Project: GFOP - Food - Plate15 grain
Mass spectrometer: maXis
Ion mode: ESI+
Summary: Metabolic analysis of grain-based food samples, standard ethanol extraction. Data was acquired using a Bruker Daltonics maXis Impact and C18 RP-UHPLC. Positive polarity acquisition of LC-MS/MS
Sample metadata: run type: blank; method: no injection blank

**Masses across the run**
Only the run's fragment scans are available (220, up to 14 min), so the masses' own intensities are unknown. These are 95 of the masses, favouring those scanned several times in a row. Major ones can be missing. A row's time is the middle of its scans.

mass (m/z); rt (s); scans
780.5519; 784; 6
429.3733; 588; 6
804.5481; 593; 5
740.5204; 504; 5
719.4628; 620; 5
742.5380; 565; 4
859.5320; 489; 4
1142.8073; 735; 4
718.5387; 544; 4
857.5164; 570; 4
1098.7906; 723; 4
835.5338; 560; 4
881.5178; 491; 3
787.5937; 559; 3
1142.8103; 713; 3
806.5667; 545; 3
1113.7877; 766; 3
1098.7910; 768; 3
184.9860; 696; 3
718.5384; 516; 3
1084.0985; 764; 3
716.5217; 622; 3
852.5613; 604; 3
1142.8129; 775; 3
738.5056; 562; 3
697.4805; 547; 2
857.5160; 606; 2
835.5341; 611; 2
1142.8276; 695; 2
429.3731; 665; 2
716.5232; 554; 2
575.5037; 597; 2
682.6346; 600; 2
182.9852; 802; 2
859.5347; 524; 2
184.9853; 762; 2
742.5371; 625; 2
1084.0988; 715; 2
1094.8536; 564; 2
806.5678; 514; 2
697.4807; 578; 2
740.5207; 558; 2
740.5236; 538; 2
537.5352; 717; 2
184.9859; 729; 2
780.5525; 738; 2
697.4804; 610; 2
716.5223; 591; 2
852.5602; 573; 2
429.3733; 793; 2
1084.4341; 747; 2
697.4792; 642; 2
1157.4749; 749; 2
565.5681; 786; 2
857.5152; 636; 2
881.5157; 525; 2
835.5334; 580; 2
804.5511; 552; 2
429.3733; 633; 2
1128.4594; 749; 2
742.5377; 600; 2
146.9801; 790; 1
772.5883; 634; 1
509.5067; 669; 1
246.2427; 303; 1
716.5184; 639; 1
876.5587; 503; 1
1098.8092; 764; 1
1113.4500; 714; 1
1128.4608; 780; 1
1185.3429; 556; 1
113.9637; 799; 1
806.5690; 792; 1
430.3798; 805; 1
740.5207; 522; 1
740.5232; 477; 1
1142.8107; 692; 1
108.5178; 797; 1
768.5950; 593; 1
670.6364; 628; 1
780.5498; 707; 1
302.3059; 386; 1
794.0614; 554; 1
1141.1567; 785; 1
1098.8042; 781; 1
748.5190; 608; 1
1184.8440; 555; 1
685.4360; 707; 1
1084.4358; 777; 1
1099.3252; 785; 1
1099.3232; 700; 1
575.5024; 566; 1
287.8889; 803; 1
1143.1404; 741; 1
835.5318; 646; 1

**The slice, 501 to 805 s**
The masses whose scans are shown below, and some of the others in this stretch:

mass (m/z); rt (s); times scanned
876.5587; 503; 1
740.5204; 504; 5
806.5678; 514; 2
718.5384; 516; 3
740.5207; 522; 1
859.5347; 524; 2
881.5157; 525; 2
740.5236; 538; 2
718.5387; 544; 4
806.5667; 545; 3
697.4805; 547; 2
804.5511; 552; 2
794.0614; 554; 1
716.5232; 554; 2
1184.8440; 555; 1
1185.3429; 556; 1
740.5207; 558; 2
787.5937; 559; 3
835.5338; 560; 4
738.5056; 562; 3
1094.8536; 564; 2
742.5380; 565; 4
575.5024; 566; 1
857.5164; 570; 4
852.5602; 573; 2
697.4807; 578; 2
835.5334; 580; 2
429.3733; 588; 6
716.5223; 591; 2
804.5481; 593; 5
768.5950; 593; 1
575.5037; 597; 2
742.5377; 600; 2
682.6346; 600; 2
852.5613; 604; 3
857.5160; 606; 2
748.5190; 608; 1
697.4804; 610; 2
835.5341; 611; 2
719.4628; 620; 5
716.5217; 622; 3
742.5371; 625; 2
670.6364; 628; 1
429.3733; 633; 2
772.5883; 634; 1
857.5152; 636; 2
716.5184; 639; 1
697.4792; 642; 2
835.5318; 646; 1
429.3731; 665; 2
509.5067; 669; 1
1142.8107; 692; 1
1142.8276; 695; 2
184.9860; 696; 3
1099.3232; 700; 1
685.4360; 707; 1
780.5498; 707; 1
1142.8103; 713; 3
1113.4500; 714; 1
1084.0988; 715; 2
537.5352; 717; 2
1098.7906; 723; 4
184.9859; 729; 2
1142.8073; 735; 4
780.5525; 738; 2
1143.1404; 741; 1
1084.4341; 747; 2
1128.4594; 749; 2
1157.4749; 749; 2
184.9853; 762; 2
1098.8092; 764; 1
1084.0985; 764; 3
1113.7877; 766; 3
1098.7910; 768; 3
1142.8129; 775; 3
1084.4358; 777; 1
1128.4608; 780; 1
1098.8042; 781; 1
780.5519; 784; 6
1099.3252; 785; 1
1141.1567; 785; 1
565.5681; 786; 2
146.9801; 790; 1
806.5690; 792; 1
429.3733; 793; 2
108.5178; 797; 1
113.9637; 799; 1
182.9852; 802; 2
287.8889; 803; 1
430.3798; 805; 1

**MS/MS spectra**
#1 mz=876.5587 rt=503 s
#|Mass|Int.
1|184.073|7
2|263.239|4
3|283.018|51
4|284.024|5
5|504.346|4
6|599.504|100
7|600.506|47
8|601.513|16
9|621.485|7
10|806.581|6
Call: Best ion formula, uncertain: C45H83NO13P+.
Fragment ions: 184.073 C5H15NO4P+; 504.346 C26H51NO6P+; 599.504 C39H67O4+; 621.485 C34H70O7P+

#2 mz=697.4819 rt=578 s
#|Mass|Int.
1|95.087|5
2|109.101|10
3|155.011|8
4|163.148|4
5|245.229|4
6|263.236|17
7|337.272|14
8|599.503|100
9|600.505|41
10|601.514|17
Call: Likely formula C39H69O8P ([M+H]+, ion C39H70O8P+). Class: Glycerophospholipids. A better scan would help confirm this.
Fragment ions: 109.101 C8H13+; 155.011 C3H8O5P+; 163.148 C12H19+; 599.503 C39H67O4+

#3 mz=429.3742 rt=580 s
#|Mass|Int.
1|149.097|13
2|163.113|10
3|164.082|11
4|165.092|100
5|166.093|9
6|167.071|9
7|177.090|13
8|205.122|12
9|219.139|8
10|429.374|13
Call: Best ion formula, uncertain: C29H49O2+.
Fragment ions: 149.097 C10H13O+; 164.082 C10H12O2+•; 165.092 C10H13O2+; 177.090 C11H13O2+; 205.122 C13H17O2+; 429.374 C29H49O2+ (precursor)

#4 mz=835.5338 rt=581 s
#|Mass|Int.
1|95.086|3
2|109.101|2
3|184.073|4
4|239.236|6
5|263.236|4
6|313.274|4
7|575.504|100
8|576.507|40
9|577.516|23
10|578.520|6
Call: Tentatively the lipid PI 34:2 (C43H79O13P, [M+H]+).
Fragment ions: 239.236 C16H31O+; 313.274 C19H37O3+; 575.504 C37H67O4+; 577.516 C37H69O4+

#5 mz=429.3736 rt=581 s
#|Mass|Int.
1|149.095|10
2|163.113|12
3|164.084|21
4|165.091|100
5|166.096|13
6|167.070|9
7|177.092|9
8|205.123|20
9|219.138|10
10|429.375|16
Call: Likely formula C29H48O2 ([M+H]+, ion C29H49O2+). A better scan would help confirm this.
Possible structures for C29H48O2 [M+H]+ (probability): Cc1c(C)c2c(c(C)c1O)CCC(C)(C=CCC(C)CCCC(C)CCCC(C)C)O2 (17%); Cc1c(C)c2c(c(C)c1O)CCC(C)(CCCC(C)CCCC(C)CCC1CC1C)O2 (5%); C=C(C)C(CCC(C)CCCC(C)C)CCC1(C)CCc2c(C)c(O)c(C)c(C)c2O1 (4%); CCCCCCCCCCCCCC=CCC1(C)CCc2c(C)c(O)c(C)c(C)c2O1 (3%); other (71%)
Fragment ions: 164.084 C10H12O2+•; 165.091 C10H13O2+; 205.123 C13H17O2+; 219.138 C14H19O2+; 429.375 C29H49O2+ (precursor)

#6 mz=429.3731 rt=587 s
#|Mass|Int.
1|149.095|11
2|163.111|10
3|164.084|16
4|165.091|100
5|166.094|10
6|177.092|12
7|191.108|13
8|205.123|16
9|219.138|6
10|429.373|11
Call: Likely formula C29H48O2 ([M+H]+, ion C29H49O2+).
Fragment ions: 149.095 C10H13O+; 164.084 C10H12O2+•; 165.091 C10H13O2+; 205.123 C13H17O2+; 219.138 C14H19O2+; 429.373 C29H49O2+ (precursor)

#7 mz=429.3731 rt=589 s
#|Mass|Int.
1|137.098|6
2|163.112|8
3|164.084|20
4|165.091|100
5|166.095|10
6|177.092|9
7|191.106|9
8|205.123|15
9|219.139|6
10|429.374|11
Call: Likely formula C29H48O2 ([M+H]+, ion C29H49O2+).
Fragment ions: 163.112 C11H15O+; 164.084 C10H12O2+•; 165.091 C10H13O2+; 177.092 C11H13O2+; 191.106 C12H15O2+; 205.123 C13H17O2+; 219.139 C14H19O2+; 429.374 C29H49O2+ (precursor)

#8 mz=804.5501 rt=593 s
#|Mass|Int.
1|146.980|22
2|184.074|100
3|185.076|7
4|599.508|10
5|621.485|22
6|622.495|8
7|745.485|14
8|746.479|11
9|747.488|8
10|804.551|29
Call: [M+H]+ of PC 38:7, C46H78NO8P.
Fragment ions: 184.074 C5H15NO4P+; 746.479 C42H69NO8P+; 804.551 C46H79NO8P+ (precursor)

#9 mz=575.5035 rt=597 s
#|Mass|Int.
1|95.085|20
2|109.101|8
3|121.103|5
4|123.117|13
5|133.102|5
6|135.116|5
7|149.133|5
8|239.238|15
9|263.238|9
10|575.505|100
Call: Best ion formula, uncertain: C37H67O4+. This spectrum alone may not be enough to confirm it.
Fragment ions: 95.085 C7H11+; 109.101 C8H13+; 123.117 C9H15+; 149.133 C11H17+; 239.238 C16H31O+; 575.505 C37H67O4+ (precursor)

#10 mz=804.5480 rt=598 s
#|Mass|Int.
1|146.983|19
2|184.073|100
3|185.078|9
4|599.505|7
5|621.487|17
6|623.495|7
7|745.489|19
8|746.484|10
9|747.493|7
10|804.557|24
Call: [M+H]+ of PC 38:7, C46H78NO8P.
Fragment ions: 146.983 C4H4O4P+; 184.073 C5H15NO4P+; 599.505 C39H67O4+; 746.484 C43H71O8P+•; 747.493 C43H72O8P+; 804.557 C46H79NO8P+ (precursor)

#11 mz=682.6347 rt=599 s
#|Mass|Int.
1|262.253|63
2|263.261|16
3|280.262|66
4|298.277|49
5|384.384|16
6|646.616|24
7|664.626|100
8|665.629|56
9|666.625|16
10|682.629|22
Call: Likely formula C42H83NO5 ([M+H]+, ion C42H84NO5+).
Fragment ions: 262.253 C18H32N+; 280.262 C18H34NO+; 384.384 C24H50NO2+; 646.616 C42H80NO3+; 664.626 C42H82NO4+; 682.629 C42H84NO5+ (precursor)

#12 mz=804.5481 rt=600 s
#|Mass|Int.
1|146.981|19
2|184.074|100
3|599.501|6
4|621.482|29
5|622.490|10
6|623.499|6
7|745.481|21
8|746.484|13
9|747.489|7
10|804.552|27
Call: Ion formula C44H80NNaO8P+; adduct and structure open. Class: Glycerophospholipids.
Fragment ions: 146.981 C2H5NaO4P+; 622.490 C35H70NNaO4P+; 745.481 C41H71NaO8P+; 746.484 C41H72NaO8P+•; 747.489 C41H73NaO8P+; 804.552 C44H80NNaO8P+ (precursor)

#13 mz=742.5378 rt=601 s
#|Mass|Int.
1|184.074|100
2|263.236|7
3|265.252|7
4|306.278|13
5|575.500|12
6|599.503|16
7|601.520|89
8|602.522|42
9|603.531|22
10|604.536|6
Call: Ion formula C41H77NO8P+; adduct and structure open.
Fragment ions: 184.074 C5H15NO4P+; 265.252 C18H33O+; 306.278 C20H36NO+; 575.500 C37H67O4+; 599.503 C39H67O4+; 601.520 C39H69O4+

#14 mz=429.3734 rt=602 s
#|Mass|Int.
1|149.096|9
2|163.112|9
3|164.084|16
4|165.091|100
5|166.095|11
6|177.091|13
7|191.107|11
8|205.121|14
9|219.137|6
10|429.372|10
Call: Likely formula C29H48O2 ([M+H]+, ion C29H49O2+). Class: Prenol lipids.
Fragment ions: 149.096 C10H13O+; 163.112 C11H15O+; 164.084 C10H12O2+•; 165.091 C10H13O2+; 177.091 C11H13O2+; 191.107 C12H15O2+; 205.121 C13H17O2+; 219.137 C14H19O2+; 429.372 C29H49O2+ (precursor)

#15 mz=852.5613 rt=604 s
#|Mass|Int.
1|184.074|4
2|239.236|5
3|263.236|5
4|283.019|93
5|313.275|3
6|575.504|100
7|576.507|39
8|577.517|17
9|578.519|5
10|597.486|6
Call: Best ion formula, uncertain: C43H83NO13P+.

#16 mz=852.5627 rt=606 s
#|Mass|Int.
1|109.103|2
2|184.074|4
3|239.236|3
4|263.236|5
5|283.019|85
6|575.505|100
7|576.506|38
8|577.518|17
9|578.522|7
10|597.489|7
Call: Best ion formula, uncertain: C43H83NO13P+.

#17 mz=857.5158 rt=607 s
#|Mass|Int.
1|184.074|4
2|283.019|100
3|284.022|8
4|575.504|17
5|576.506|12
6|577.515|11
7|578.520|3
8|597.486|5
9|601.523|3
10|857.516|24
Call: Likely formula C43H79O13P ([M+Na]+, ion C43H79NaO13P+).
Fragment ions: 283.019 C6H13NaO9P+; 577.515 C35H70NaO4+; 857.516 C43H79NaO13P+ (precursor)

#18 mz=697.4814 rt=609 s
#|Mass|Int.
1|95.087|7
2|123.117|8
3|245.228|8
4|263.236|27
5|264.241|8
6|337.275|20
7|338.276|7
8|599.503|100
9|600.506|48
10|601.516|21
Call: Tentatively the lipid PA 36:4 (C39H69O8P, [M+H]+).
Fragment ions: 123.117 C9H15+; 245.228 C18H29+; 337.275 C21H37O3+; 599.503 C39H67O4+; 601.516 C39H69O4+

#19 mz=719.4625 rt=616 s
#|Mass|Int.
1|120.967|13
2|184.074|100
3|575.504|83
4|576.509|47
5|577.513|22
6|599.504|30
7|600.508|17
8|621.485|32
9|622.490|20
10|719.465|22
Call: Precursor loses H3PO4 to 621.485.

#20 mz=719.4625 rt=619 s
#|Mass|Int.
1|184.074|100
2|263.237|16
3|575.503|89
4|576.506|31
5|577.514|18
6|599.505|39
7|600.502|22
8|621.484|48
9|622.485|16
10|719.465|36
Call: Precursor loses H3PO4 to 621.484.

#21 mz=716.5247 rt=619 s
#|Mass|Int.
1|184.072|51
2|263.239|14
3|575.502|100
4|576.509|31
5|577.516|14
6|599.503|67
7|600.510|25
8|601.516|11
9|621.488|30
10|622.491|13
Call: Ion formula C39H75NO8P+; adduct and structure open. Class: Glycerophospholipids.
Fragment ions: 184.072 C5H15NO4P+; 575.502 C37H67O4+; 576.509 C33H71NO4P+; 577.516 C37H69O4+; 600.510 C35H71NO4P+

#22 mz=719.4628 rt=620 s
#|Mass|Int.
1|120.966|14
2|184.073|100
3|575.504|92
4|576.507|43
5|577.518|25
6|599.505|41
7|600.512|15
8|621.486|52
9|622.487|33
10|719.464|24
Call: Precursor loses H3PO4 to 621.486.

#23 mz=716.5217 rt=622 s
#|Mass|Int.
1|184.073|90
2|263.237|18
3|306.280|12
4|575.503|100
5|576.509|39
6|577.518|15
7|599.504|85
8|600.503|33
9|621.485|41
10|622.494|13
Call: Ion formula C39H75NO8P+; adduct and structure open.
Fragment ions: 184.073 C5H15NO4P+; 306.280 C20H36NO+; 575.503 C37H67O4+; 577.518 C37H69O4+; 621.485 C34H70O7P+; 622.494 C37H69NO4P+

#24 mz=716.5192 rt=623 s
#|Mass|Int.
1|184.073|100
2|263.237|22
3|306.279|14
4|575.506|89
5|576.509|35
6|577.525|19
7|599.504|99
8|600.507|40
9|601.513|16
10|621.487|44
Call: Best ion formula, uncertain: C39H75NO8P+.
Fragment ions: 184.073 C5H15NO4P+; 306.279 C20H36NO+; 575.506 C37H67O4+; 621.487 C34H70O7P+

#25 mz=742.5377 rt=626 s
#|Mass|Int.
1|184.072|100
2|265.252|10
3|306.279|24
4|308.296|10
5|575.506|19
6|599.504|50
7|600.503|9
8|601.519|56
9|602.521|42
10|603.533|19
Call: Ion formula C41H77NO8P+; adduct and structure open.
Fragment ions: 265.252 C18H33O+; 306.279 C20H36NO+; 308.296 C20H38NO+; 599.504 C39H67O4+; 601.519 C39H69O4+; 603.533 C39H71O4+

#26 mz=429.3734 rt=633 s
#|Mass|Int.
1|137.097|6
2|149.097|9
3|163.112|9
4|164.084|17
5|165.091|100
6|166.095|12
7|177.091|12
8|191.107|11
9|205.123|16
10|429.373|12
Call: Likely formula C29H48O2 ([M+H]+, ion C29H49O2+). Class: Prenol lipids.
Fragment ions: 137.097 C9H13O+; 149.097 C10H13O+; 163.112 C11H15O+; 164.084 C10H12O2+•; 165.091 C10H13O2+; 177.091 C11H13O2+; 191.107 C12H15O2+; 205.123 C13H17O2+; 429.373 C29H49O2+ (precursor)

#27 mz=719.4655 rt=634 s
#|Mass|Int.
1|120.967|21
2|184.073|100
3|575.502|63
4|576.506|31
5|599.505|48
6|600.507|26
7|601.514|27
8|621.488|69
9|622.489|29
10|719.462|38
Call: Precursor loses H3PO4 to 621.488.

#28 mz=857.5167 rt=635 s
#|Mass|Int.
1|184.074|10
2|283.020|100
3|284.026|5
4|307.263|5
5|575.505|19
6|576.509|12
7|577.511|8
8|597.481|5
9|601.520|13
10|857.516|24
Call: Likely formula C43H79O13P ([M+Na]+, ion C43H79NaO13P+).
Fragment ions: 283.020 C6H13NaO9P+; 307.263 C20H35O2+; 575.505 C37H67O4+; 857.516 C43H79NaO13P+ (precursor)

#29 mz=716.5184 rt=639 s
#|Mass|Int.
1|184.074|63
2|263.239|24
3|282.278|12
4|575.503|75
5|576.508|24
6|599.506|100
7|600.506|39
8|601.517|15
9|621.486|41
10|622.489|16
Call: Ion formula C39H75NO8P+; adduct and structure open. Class: Glycerophospholipids.
Fragment ions: 184.074 C5H15NO4P+; 282.278 C18H36NO+; 575.503 C37H67O4+; 621.486 C34H70O7P+

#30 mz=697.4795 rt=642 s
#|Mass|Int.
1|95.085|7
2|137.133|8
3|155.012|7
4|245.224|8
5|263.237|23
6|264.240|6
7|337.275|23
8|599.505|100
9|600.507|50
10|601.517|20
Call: Tentatively the lipid PA 36:4 (C39H69O8P, [M+H]+).
Fragment ions: 95.085 C7H11+; 137.133 C10H17+; 337.275 C21H37O3+; 599.505 C39H67O4+; 601.517 C39H69O4+

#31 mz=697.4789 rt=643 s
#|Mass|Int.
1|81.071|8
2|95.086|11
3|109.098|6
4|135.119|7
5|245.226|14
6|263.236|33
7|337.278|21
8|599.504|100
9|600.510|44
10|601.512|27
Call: Tentatively the lipid PA 36:4 (C39H69O8P, [M+H]+).
Fragment ions: 95.086 C7H11+; 245.226 C18H29+; 599.504 C39H67O4+

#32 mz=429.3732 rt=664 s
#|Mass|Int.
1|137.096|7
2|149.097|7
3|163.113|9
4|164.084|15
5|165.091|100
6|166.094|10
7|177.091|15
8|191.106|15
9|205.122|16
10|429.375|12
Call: Likely formula C29H48O2 ([M+H]+, ion C29H49O2+). Class: Prenol lipids.
Fragment ions: 137.096 C9H13O+; 149.097 C10H13O+; 163.113 C11H15O+; 164.084 C10H12O2+•; 165.091 C10H13O2+; 177.091 C11H13O2+; 191.106 C12H15O2+; 205.122 C13H17O2+; 429.375 C29H49O2+ (precursor)

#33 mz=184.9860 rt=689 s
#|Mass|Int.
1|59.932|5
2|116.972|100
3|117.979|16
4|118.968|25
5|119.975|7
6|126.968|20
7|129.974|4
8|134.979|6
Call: Likely inorganic or metal-containing ion.

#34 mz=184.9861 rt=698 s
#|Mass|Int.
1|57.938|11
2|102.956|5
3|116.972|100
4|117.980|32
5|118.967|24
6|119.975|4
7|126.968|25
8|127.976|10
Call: Likely inorganic or metal-containing ion.

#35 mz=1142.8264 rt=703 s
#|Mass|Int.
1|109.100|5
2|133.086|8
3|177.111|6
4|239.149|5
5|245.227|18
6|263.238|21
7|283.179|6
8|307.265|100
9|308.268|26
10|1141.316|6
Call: No annotation.

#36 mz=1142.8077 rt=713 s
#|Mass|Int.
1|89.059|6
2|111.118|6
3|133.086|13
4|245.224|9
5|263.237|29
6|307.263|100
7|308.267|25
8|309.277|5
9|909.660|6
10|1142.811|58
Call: No confident match or formula.

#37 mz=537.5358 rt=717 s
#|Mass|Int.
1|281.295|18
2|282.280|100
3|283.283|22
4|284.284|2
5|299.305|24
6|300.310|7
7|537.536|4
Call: Tentatively N-[2-(hexadecanoylamino)ethyl]hexadecanamide, CCCCCCCCCCCCCCCC(=O)NCCNC(=O)CCCCCCCCCCCCCCC or a related isomer (C34H68N2O2, [M+H]+).
Fragment ions: 281.295 C18H37N2+; 282.280 C18H36NO+; 299.305 C18H39N2O+; 537.536 C34H69N2O2+ (precursor)

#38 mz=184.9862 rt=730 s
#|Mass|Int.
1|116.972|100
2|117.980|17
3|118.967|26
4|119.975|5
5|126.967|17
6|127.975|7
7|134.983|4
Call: Likely inorganic or metal-containing ion.

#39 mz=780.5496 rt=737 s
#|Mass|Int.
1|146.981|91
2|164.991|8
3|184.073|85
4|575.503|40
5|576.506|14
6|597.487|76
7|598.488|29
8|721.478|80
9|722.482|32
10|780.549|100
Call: Ion formula C42H80NNaO8P+; adduct and structure open.
Fragment ions: 146.981 C2H5NaO4P+; 721.478 C39H71NaO8P+; 780.549 C42H80NNaO8P+ (precursor)

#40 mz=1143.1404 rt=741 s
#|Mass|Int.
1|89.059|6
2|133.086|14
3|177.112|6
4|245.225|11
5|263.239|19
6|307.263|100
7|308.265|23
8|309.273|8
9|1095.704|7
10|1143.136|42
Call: No confident match or formula.

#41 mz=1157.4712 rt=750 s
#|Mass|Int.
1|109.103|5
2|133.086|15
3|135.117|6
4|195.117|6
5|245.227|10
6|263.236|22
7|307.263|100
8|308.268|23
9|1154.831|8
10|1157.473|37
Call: Unassigned.

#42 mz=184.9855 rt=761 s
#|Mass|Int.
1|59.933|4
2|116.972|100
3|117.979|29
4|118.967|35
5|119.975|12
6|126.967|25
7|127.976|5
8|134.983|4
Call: Likely inorganic or metal-containing ion.

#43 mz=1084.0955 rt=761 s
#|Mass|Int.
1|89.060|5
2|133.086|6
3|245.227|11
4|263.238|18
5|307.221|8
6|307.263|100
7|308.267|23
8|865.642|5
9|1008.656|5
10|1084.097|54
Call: Unknown.

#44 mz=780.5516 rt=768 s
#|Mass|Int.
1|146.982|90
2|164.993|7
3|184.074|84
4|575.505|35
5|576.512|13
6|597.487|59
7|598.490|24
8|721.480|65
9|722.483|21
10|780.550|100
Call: Best ion formula, uncertain: C42H80NNaO8P+. Class: Glycerophospholipids.
Fragment ions: 146.982 C2H5NaO4P+; 164.993 C2H7NaO5P+; 575.505 C37H67O4+; 721.480 C39H71NaO8P+; 780.550 C42H80NNaO8P+ (precursor)

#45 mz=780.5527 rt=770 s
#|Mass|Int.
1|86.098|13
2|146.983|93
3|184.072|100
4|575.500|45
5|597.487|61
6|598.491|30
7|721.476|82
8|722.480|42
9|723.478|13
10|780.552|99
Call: Ion formula C42H80NNaO8P+; adduct and structure open.
Fragment ions: 721.476 C39H71NaO8P+; 780.552 C42H80NNaO8P+ (precursor)

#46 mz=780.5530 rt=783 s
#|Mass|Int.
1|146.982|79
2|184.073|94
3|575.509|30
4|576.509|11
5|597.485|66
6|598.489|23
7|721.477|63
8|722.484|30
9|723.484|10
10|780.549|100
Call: Ion formula C42H80NNaO8P+; adduct and structure open.
Fragment ions: 146.982 C2H5NaO4P+; 575.509 C40H65NO+•; 721.477 C39H71NaO8P+; 722.484 C39H72NaO8P+•; 780.549 C42H80NNaO8P+ (precursor)

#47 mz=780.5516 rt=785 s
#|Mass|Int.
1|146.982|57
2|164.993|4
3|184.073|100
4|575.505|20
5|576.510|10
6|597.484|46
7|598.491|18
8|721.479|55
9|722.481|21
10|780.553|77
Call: Ion formula C42H80NNaO8P+; adduct and structure open.
Fragment ions: 146.982 C2H5NaO4P+; 164.993 C2H7NaO5P+; 575.505 C37H67O4+; 598.491 C33H70NNaO4P+; 721.479 C39H71NaO8P+

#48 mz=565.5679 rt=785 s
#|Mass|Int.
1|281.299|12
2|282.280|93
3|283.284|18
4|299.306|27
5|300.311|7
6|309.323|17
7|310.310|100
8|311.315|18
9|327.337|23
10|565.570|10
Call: Likely formula C36H72N2O2 ([M+H]+, ion C36H73N2O2+).
Possible structures for C36H72N2O2 [M+H]+ (probability): N-[2-(hexadecanoylamino)ethyl]octadecanamide, CCCCCCCCCCCCCCCCCC(=O)NCCNC(=O)CCCCCCCCCCCCCCC (56%); other (44%)
Fragment ions: 282.280 C18H36NO+; 299.306 C18H39N2O+; 310.310 C20H40NO+; 327.337 C20H43N2O+; 565.570 C36H73N2O2+ (precursor)

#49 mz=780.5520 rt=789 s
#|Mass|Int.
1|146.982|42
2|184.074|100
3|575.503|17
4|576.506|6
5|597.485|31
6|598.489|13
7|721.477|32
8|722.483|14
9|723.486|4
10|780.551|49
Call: Best ion formula, uncertain: C42H80NNaO8P+.
Fragment ions: 146.982 C2H5NaO4P+; 721.477 C39H71NaO8P+; 780.551 C42H80NNaO8P+ (precursor)

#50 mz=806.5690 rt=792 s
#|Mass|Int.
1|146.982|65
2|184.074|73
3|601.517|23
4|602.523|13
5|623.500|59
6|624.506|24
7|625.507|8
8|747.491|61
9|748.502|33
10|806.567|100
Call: Likely formula C46H80NO8P ([M+H]+, ion C46H81NO8P+). Class: Glycerophospholipids.
Fragment ions: 184.074 C5H15NO4P+; 601.517 C39H69O4+; 748.502 C43H73O8P+•; 806.567 C46H81NO8P+ (precursor)

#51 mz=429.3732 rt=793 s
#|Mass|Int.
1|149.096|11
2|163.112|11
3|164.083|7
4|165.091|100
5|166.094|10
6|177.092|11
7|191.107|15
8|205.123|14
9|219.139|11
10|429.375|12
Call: Likely formula C29H48O2 ([M+H]+, ion C29H49O2+). Class: Prenol lipids.
Fragment ions: 149.096 C10H13O+; 163.112 C11H15O+; 165.091 C10H13O2+; 191.107 C12H15O2+; 205.123 C13H17O2+; 219.139 C14H19O2+; 429.375 C29H49O2+ (precursor)

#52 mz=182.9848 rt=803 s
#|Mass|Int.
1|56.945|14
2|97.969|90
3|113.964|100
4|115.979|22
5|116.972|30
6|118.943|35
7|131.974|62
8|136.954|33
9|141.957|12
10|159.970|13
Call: Likely inorganic or metal-containing ion.

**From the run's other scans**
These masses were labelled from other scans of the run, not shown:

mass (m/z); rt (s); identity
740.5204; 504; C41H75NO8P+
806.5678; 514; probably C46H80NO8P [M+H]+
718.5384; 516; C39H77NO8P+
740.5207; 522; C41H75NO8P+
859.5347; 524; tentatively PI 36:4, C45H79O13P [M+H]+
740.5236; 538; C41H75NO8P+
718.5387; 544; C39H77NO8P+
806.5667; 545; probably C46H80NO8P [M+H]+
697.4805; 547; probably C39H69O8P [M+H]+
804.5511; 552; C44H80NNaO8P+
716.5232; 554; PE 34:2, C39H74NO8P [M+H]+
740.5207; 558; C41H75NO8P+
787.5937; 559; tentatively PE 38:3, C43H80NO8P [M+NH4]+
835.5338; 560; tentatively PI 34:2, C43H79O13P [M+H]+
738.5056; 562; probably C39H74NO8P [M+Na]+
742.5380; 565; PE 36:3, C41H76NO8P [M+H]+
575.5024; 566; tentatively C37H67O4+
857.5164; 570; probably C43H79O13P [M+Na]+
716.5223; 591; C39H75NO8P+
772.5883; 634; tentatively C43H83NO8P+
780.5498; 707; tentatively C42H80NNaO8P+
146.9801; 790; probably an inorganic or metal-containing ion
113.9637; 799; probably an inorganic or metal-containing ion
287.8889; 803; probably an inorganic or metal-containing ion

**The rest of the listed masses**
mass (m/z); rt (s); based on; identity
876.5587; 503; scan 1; tentatively C45H83NO13P+
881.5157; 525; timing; probably [M+Na]+ of the molecule that gives 859.5347 (tentatively PI 36:4)
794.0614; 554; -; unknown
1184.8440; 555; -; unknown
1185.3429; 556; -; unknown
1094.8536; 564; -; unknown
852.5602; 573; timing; probably [M+NH4]+ of the molecule that gives 857.5164 (C43H79O13P)
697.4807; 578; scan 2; probably C39H69O8P [M+H]+
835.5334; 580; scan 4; tentatively PI 34:2, C43H79O13P [M+H]+
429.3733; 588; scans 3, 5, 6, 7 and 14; probably C29H48O2 [M+H]+
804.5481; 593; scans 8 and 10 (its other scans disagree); PC 38:7, C46H78NO8P [M+H]+
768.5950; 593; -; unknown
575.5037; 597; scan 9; tentatively C37H67O4+
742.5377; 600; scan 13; C41H77NO8P+
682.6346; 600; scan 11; probably C42H83NO5 [M+H]+
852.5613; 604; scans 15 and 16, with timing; probably [M+NH4]+ of the molecule that gives 857.5160 (C43H79O13P)
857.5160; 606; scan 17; probably C43H79O13P [M+Na]+
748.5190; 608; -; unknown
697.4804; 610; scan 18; tentatively PA 36:4, C39H69O8P [M+H]+
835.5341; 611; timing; probably [M+H]+ of the molecule that gives 857.5160 (C43H79O13P)
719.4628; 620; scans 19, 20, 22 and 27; unknown
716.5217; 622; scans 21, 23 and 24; C39H75NO8P+
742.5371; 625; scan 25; C41H77NO8P+
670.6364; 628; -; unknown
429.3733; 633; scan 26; probably C29H48O2 [M+H]+
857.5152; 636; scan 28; probably C43H79O13P [M+Na]+
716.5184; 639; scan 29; C39H75NO8P+
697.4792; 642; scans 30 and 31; tentatively PA 36:4, C39H69O8P [M+H]+
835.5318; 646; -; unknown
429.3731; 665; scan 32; probably C29H48O2 [M+H]+
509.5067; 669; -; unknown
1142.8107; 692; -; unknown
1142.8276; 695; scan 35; unknown
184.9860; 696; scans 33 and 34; probably an inorganic or metal-containing ion
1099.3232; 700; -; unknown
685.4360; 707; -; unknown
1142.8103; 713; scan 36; unknown
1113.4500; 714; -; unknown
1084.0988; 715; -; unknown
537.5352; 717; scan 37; tentatively N-[2-(hexadecanoylamino)ethyl]hexadecanamide or an isomer, C34H68N2O2 [M+H]+, usually a lab contaminant
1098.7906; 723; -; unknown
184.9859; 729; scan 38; probably an inorganic or metal-containing ion
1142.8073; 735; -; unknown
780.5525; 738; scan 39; C42H80NNaO8P+
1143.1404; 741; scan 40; unknown
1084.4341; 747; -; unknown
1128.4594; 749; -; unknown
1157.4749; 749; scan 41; unknown
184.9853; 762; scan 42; probably an inorganic or metal-containing ion
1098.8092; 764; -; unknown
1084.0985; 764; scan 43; unknown
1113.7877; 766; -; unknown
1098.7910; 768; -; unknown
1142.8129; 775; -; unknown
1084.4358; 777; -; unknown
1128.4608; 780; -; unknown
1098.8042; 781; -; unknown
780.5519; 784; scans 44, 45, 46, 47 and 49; tentatively C42H80NNaO8P+
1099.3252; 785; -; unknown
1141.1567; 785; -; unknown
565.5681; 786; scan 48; probably C36H72N2O2 [M+H]+
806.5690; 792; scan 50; probably C46H80NO8P [M+H]+
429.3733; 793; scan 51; probably C29H48O2 [M+H]+
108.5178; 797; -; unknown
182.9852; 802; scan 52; probably an inorganic or metal-containing ion
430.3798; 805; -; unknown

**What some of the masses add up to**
- At 524 s, 2 masses probably come from one molecule, tentatively PI 36:4 (C45H79O13P): 859.5347 [M+H]+ and 881.5157 [M+Na]+.
- At 570 s, 2 masses probably come from one molecule, C43H79O13P: 857.5164 [M+Na]+ and 852.5602 [M+NH4]+.
- At 606 s, 3 masses probably come from one molecule, C43H79O13P: 857.5160 [M+Na]+, 835.5341 [M+H]+ and 852.5613 [M+NH4]+.